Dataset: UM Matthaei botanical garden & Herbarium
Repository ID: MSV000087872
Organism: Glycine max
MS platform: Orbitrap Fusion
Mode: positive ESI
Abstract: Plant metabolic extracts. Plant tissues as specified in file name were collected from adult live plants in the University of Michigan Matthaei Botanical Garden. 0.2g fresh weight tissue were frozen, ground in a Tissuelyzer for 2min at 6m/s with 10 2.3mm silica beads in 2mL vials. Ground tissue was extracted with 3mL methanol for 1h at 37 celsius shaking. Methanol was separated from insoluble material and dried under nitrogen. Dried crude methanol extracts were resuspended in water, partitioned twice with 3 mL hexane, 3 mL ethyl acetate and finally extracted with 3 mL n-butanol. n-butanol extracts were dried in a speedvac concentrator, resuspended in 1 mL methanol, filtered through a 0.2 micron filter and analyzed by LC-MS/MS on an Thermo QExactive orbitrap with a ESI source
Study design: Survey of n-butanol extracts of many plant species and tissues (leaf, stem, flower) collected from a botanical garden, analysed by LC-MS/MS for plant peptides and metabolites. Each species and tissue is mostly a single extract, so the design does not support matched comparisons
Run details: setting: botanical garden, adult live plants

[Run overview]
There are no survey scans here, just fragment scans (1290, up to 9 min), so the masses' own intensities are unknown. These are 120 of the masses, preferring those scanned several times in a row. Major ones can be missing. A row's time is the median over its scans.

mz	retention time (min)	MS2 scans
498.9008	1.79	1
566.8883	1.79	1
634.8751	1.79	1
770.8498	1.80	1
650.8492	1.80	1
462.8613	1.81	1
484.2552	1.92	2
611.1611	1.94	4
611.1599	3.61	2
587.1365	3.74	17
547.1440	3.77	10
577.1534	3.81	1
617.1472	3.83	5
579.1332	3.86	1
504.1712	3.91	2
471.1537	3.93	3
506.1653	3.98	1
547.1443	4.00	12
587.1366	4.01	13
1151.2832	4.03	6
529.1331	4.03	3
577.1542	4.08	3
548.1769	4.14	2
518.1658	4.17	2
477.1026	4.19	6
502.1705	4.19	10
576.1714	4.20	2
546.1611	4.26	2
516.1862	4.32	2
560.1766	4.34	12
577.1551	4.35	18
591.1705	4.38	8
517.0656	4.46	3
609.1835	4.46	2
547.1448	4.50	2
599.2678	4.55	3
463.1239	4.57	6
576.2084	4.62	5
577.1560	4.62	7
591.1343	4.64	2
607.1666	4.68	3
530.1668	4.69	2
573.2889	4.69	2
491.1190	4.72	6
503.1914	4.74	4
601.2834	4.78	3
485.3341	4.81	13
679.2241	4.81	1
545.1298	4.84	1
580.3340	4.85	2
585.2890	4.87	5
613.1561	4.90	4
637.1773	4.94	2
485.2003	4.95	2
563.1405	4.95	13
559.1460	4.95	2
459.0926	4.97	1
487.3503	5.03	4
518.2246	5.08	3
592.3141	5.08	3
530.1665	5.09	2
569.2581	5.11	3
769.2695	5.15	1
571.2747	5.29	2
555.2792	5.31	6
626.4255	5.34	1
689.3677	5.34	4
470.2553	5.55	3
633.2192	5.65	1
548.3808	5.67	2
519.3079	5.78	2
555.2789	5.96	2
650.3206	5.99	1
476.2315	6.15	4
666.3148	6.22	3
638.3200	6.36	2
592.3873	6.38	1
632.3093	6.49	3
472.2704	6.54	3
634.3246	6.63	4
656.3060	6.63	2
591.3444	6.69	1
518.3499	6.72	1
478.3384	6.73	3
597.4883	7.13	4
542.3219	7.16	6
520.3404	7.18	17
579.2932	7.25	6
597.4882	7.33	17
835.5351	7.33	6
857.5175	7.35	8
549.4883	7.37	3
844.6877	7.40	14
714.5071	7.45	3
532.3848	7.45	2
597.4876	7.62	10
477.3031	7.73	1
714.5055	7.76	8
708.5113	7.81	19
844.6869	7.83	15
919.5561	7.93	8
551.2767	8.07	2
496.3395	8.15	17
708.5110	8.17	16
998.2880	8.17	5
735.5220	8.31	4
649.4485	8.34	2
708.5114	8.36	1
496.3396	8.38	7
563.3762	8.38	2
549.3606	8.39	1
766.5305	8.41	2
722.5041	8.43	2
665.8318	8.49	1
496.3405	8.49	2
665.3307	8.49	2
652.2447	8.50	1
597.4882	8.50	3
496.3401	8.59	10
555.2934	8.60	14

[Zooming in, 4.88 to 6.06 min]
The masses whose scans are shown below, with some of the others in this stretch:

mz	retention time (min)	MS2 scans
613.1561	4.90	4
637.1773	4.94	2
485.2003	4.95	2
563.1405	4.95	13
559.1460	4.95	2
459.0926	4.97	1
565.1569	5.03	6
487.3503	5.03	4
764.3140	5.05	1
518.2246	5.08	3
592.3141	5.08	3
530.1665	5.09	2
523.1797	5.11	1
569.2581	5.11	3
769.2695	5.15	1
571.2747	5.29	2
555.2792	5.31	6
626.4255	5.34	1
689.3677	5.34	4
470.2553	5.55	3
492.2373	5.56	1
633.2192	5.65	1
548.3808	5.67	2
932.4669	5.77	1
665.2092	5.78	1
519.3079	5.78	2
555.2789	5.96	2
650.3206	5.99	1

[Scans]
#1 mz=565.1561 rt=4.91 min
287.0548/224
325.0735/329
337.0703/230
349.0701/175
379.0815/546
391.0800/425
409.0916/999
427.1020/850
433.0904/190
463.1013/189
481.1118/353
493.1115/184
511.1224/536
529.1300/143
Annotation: C26H28O14, seen as [M+H]+. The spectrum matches Isoschaftoside, O=c1cc(-c2ccc(O)cc2)oc2c(C3OC(CO)C(O)C(O)C3O)c(O)c(C3OCC(O)C(O)C3O)c(O)c12 (MSI level 2). Ambiguous: Schaftoside (O=c1cc(-c2ccc(O)cc2)oc2c(C3OCC(O)C(O)C3O)c(O)c(C3OC(CO)C(O)C(O)C3O)c(O)c12) fits too. (Phenylpropanoids and polyketides / Flavonoids)

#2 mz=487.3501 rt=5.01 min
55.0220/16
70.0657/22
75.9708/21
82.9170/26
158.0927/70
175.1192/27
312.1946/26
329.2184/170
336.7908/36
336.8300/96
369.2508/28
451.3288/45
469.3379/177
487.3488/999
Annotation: Mass differences fit 2 H2O to 451.3288. Ion C24H47N4O6+, likely [M+H]+ of C24H46N4O6; structure open. Confidence 0.79.

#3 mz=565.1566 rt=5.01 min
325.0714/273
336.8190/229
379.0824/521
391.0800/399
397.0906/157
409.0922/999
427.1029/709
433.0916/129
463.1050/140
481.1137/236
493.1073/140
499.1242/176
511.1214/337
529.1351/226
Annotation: [M+H]+ of Isoschaftoside (C26H28O14); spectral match. O=c1cc(-c2ccc(O)cc2)oc2c(C3OC(CO)C(O)C(O)C3O)c(O)c(C3OCC(O)C(O)C3O)c(O)c12 Could also be Schaftoside (O=c1cc(-c2ccc(O)cc2)oc2c(C3OCC(O)C(O)C3O)c(O)c(C3OC(CO)C(O)C(O)C3O)c(O)c12). Compound class: Flavonoids.

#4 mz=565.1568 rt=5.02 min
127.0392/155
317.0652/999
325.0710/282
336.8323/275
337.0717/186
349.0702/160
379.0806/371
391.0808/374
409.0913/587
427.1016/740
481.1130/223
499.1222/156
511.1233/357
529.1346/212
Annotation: Mass differences fit 2 H2O to 529.1346. Ion C26H29O14+, likely [M+H]+ of C26H28O14; structure open. Confidence 0.96. Class: Flavonoids.
Candidates for C26H28O14 [M+H]+, with the chance of each:
  Isoschaftoside, O=c1cc(-c2ccc(O)cc2)oc2c(C3OC(CO)C(O)C(O)C3O)c(O)c(C3OCC(O)C(O)C3O)c(O)c12 0.07
  Schaftoside, O=c1cc(-c2ccc(O)cc2)oc2c(C3OCC(O)C(O)C3O)c(O)c(C3OC(CO)C(O)C(O)C3O)c(O)c12 0.05
  not listed 0.88

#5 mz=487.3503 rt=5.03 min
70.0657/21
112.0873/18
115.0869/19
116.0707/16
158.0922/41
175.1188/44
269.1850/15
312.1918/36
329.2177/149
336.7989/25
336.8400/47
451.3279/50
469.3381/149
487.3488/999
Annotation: Mass differences fit 2 H2O to 451.3279. Ion C24H47N4O6+, likely [M+H]+ of C24H46N4O6; structure open. Confidence 0.80. Class: Carboxylic acids and derivatives.

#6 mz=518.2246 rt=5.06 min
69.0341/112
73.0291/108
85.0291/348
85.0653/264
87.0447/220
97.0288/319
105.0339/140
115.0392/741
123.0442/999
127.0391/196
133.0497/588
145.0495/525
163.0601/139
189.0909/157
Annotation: Ion C23H36NO12+, likely [M+NH4]+ of C23H32O12; structure open. Confidence 0.98.

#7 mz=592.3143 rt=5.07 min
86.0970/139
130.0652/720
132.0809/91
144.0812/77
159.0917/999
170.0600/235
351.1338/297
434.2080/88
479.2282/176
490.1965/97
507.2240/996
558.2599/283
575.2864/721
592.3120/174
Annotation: Ion C32H42N5O6+, likely [M+H]+ of C32H41N5O6; structure open. Confidence 0.96. Class: Carboxylic acids and derivatives.

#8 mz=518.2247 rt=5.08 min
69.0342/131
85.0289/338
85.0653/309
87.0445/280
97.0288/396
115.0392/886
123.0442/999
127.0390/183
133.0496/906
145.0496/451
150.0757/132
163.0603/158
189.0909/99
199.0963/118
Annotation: Ion C23H36NO12+, likely [M+NH4]+ of C23H32O12; structure open. Confidence 0.98.

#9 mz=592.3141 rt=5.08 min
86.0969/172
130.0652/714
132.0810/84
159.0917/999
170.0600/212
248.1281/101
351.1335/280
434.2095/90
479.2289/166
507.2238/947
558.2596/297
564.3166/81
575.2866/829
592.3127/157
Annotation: Ion C32H42N5O6+, likely [M+H]+ of C32H41N5O6; structure open. Confidence 0.96. Class: Carboxylic acids and derivatives.

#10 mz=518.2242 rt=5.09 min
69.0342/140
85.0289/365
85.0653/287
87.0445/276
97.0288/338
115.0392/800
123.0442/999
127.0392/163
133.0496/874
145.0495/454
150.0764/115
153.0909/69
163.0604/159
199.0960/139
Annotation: Ion C23H36NO12+, likely [M+NH4]+ of C23H32O12; structure open. Confidence 0.98.

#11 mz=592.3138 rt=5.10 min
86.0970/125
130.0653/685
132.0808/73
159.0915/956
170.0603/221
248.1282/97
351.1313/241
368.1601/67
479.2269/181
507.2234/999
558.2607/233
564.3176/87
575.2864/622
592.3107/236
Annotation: Ion C32H42N5O6+, likely [M+H]+ of C32H41N5O6; structure open. Confidence 0.96. Class: Carboxylic acids and derivatives.

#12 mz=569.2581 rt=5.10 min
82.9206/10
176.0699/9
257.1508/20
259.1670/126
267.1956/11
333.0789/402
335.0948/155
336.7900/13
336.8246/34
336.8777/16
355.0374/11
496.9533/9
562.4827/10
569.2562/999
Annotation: Ion C26H42NaO12+, likely [M+Na]+ of C26H42O12; structure open. Confidence 0.98.

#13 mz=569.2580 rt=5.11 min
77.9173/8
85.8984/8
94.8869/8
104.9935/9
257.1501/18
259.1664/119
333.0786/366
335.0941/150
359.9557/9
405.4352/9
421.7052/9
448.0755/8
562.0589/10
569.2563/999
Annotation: Ion C26H42NaO12+, likely [M+Na]+ of C26H42O12; structure open. Confidence 0.99.

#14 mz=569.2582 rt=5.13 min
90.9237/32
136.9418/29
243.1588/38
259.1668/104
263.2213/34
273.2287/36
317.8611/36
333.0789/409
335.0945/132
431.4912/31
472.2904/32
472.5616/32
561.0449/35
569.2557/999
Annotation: Ion C26H42NaO12+, likely [M+Na]+ of C26H42O12; structure open. Confidence 0.94.

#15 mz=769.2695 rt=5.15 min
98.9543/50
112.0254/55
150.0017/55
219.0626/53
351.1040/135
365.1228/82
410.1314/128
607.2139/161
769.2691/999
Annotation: Ion C37H46NaO16+, likely [M+Na]+ of C37H46O16; structure open. Confidence 0.94.
Candidates for C37H46O16 [M+Na]+, with the chance of each:
  COc1cc(C2OCC3C(c4cc(OC)c(OC(CO)C(O)c5ccc(OC6OC(CO)C(O)C(O)C6O)c(OC)c5)c(OC)c4)OCC23)ccc1O (in silico) 0.14
  COc1cc(C2OC(c3cc(OC)c(OC(CO)C(O)c4ccc(OC5OC(CO)C(O)C(O)C5O)c(OC)c4)c(OC)c3)C3COCC23)ccc1O 0.04
  not listed 0.82

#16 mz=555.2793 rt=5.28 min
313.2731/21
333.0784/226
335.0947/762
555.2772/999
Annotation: Ion C26H44NaO11+, likely [M+Na]+ of C26H44O11; structure open. Confidence 0.97.

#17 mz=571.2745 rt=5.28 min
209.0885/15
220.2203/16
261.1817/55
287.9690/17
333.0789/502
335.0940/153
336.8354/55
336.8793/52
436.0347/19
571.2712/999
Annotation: Ion C26H44NaO12+, likely [M+Na]+ of C26H44O12; structure open. Confidence 0.96.

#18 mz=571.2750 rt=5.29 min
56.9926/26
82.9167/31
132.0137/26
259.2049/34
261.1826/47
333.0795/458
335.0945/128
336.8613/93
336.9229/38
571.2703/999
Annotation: Ion C26H44NaO12+, likely [M+Na]+ of C26H44O12; structure open. Confidence 0.94.

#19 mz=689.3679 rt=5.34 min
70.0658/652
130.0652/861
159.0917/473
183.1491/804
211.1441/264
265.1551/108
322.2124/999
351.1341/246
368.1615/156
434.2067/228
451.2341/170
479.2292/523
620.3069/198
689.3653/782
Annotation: Small ions: 159.0917 C10H11N2+, 130.0652 C9H8N+, 70.0658 C4H8N+. Possible markers: 159.0917 (tryptophan immonium), 130.0652 (indole methylene), 70.0658 (proline immonium). No confident formula. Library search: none.

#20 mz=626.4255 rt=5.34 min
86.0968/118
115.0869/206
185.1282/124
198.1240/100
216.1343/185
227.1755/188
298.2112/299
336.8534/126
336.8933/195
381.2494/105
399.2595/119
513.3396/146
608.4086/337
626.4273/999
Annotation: Ion C30H56N7O7+, likely [M+H]+ of C30H55N7O7; structure open. Confidence 0.89. Class: Carboxylic acids and derivatives.

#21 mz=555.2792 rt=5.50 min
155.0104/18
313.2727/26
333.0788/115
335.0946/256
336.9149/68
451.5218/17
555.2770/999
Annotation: Ion C26H44NaO11+, likely [M+Na]+ of C26H44O11; structure open. Confidence 0.97.

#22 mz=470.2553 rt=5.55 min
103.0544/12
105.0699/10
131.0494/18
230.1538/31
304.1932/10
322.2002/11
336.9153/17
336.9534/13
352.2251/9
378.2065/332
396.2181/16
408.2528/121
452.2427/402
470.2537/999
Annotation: Ion formula probably C27H36NO6+. This scan alone may not settle the call. Confidence 0.61.

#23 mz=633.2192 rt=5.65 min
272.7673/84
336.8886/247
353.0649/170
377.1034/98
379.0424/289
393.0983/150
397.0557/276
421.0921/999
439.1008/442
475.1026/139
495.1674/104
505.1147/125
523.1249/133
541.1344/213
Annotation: Ion formula probably C29H38NaO14+. Another ion of the same compound would help confirm this.

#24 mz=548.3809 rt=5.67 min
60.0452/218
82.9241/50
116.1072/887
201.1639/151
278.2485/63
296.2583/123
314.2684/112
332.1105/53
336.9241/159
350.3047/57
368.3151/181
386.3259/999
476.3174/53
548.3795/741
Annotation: Ion formula probably C28H54NO9+. Confidence 0.84.

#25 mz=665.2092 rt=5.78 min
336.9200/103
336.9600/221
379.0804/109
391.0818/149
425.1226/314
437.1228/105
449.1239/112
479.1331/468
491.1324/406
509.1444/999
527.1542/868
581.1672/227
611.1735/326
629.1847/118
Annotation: Ion C31H37O16+, likely [M+H]+ of C31H36O16; structure open. Much of the strong signal is not assigned to this ion.

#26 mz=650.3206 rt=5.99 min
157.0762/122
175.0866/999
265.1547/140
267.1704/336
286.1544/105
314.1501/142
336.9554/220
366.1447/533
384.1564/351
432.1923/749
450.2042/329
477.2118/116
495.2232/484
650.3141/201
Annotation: Small ions: 157.0762 C10H9N2+. No confident formula. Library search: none.

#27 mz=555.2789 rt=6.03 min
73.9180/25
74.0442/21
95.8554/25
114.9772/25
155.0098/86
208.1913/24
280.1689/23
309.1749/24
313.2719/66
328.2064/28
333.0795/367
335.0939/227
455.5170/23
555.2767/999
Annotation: Ion C26H44NaO11+, likely [M+Na]+ of C26H44O11; structure open. This scan alone may not settle the call. Confidence 0.89.

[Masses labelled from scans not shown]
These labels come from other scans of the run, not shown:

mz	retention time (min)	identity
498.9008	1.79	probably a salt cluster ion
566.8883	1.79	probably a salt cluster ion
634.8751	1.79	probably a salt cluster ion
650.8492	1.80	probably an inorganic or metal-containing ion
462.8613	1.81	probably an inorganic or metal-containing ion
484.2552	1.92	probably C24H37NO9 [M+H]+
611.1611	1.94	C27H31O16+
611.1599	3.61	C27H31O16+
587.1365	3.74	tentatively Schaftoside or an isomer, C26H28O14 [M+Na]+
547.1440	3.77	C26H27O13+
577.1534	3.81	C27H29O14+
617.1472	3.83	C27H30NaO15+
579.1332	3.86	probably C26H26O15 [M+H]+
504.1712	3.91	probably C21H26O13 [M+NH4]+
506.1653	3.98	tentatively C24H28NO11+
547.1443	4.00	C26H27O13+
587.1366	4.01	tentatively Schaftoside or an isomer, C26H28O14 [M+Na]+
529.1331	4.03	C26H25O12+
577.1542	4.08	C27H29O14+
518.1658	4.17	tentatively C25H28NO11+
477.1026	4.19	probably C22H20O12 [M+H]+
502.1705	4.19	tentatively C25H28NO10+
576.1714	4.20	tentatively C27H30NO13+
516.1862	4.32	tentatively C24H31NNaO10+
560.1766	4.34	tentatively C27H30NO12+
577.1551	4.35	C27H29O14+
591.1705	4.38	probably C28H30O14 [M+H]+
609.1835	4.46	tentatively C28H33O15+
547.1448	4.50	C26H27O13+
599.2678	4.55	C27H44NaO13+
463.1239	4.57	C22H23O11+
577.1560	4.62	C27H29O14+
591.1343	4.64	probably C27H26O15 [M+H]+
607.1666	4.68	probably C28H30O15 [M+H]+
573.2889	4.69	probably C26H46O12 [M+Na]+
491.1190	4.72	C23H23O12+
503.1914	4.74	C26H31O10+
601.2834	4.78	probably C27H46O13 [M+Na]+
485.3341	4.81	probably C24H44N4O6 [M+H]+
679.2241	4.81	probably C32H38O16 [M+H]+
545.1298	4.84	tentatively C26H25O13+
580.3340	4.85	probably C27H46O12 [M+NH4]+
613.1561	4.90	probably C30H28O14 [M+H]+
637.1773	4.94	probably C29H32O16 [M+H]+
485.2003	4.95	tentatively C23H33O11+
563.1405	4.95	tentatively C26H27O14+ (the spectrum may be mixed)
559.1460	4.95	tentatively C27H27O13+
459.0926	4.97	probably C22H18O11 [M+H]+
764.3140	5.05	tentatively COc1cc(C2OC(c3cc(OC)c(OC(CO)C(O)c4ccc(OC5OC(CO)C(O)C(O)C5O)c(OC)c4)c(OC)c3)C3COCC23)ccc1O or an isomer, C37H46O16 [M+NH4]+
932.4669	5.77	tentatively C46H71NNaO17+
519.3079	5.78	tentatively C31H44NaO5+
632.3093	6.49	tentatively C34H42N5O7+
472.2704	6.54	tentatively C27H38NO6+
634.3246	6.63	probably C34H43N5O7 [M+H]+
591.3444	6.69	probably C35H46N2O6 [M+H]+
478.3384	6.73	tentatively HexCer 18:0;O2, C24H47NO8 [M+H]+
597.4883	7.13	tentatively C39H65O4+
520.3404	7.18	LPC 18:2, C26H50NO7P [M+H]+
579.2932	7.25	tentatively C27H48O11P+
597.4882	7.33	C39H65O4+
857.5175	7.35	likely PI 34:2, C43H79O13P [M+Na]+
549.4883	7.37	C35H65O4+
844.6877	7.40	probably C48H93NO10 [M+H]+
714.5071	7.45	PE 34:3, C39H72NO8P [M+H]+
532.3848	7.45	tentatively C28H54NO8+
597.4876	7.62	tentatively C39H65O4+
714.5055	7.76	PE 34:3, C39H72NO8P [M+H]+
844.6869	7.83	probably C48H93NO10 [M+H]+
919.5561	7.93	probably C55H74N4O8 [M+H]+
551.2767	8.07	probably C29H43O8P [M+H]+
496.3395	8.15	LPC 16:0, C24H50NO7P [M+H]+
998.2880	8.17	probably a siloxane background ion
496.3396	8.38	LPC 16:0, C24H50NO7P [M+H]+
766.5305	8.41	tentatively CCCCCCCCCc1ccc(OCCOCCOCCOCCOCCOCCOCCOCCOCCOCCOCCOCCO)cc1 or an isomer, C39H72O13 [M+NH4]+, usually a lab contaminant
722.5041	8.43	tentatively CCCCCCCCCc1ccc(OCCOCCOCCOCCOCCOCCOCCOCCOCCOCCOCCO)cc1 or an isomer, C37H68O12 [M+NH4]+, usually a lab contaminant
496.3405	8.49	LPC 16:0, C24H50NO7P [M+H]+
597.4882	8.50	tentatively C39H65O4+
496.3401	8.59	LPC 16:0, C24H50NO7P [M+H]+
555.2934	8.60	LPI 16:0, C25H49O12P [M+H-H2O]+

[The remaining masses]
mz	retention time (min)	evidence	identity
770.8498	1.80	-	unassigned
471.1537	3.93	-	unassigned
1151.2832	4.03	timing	probably [2M+Na]+ of the molecule that gives 587.1366 (tentatively Schaftoside or an isomer)
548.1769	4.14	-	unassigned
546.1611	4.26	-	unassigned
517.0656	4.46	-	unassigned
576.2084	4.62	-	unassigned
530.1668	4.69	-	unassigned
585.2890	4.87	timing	probably [M+Na]+ of the molecule that gives 580.3340 (C27H46O12)
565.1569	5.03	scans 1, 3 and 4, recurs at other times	putatively Isoschaftoside or an isomer, C26H28O14 [M+H]+ (perhaps background, or a peak's tail)
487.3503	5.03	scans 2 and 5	probably C24H46N4O6 [M+H]+
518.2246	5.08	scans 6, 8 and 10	probably C23H32O12 [M+NH4]+
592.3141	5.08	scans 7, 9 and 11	probably C32H41N5O6 [M+H]+
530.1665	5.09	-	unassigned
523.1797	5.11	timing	probably [M+Na]+ of the molecule that gives 518.2246 (C23H32O12)
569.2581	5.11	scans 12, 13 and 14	probably C26H42O12 [M+Na]+
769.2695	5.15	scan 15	probably C37H46O16 [M+Na]+
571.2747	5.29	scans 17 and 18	probably C26H44O12 [M+Na]+
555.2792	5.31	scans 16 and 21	probably C26H44O11 [M+Na]+
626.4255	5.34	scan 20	probably C30H55N7O7 [M+H]+
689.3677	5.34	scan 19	unassigned
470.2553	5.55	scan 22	tentatively C27H36NO6+
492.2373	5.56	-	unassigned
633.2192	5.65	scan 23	tentatively C29H38NaO14+
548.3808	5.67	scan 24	tentatively C28H54NO9+
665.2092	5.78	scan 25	probably C31H36O16 [M+H]+ (the spectrum may be mixed)
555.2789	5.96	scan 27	probably C26H44O11 [M+Na]+
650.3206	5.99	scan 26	unassigned
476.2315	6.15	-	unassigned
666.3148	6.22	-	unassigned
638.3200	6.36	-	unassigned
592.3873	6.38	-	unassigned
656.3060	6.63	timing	probably [M+Na]+ of the molecule that gives 634.3246 (C34H43N5O7)
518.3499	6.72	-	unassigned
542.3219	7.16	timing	probably [M+Na]+ of the molecule that gives 520.3404 (LPC 18:2)
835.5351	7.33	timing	probably [M+H]+ of the molecule that gives 857.5175 (likely PI 34:2)
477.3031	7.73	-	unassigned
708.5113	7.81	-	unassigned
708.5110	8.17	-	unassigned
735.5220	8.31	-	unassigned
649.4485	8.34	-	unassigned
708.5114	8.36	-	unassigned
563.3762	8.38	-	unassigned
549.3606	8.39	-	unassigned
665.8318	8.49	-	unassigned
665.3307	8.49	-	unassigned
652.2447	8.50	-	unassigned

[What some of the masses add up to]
- At 4.01 min, 2 masses probably come from one molecule, tentatively Schaftoside or an isomer (C26H28O14): 587.1366 [M+Na]+ and 1151.2832 [2M+Na]+.
- At 4.85 min, 2 masses probably come from one molecule, C27H46O12: 580.3340 [M+NH4]+ and 585.2890 [M+Na]+.
- At 5.08 min, 2 masses probably come from one molecule, C23H32O12: 518.2246 [M+NH4]+ and 523.1797 [M+Na]+.
- At 6.63 min, 2 masses probably come from one molecule, C34H43N5O7: 634.3246 [M+H]+ and 656.3060 [M+Na]+.
- At 7.18 min, 2 masses probably come from one molecule, LPC 18:2 (C26H50NO7P): 520.3404 [M+H]+ and 542.3219 [M+Na]+.
- At 7.35 min, 2 masses probably come from one molecule, likely PI 34:2 (C43H79O13P): 857.5175 [M+Na]+ and 835.5351 [M+H]+.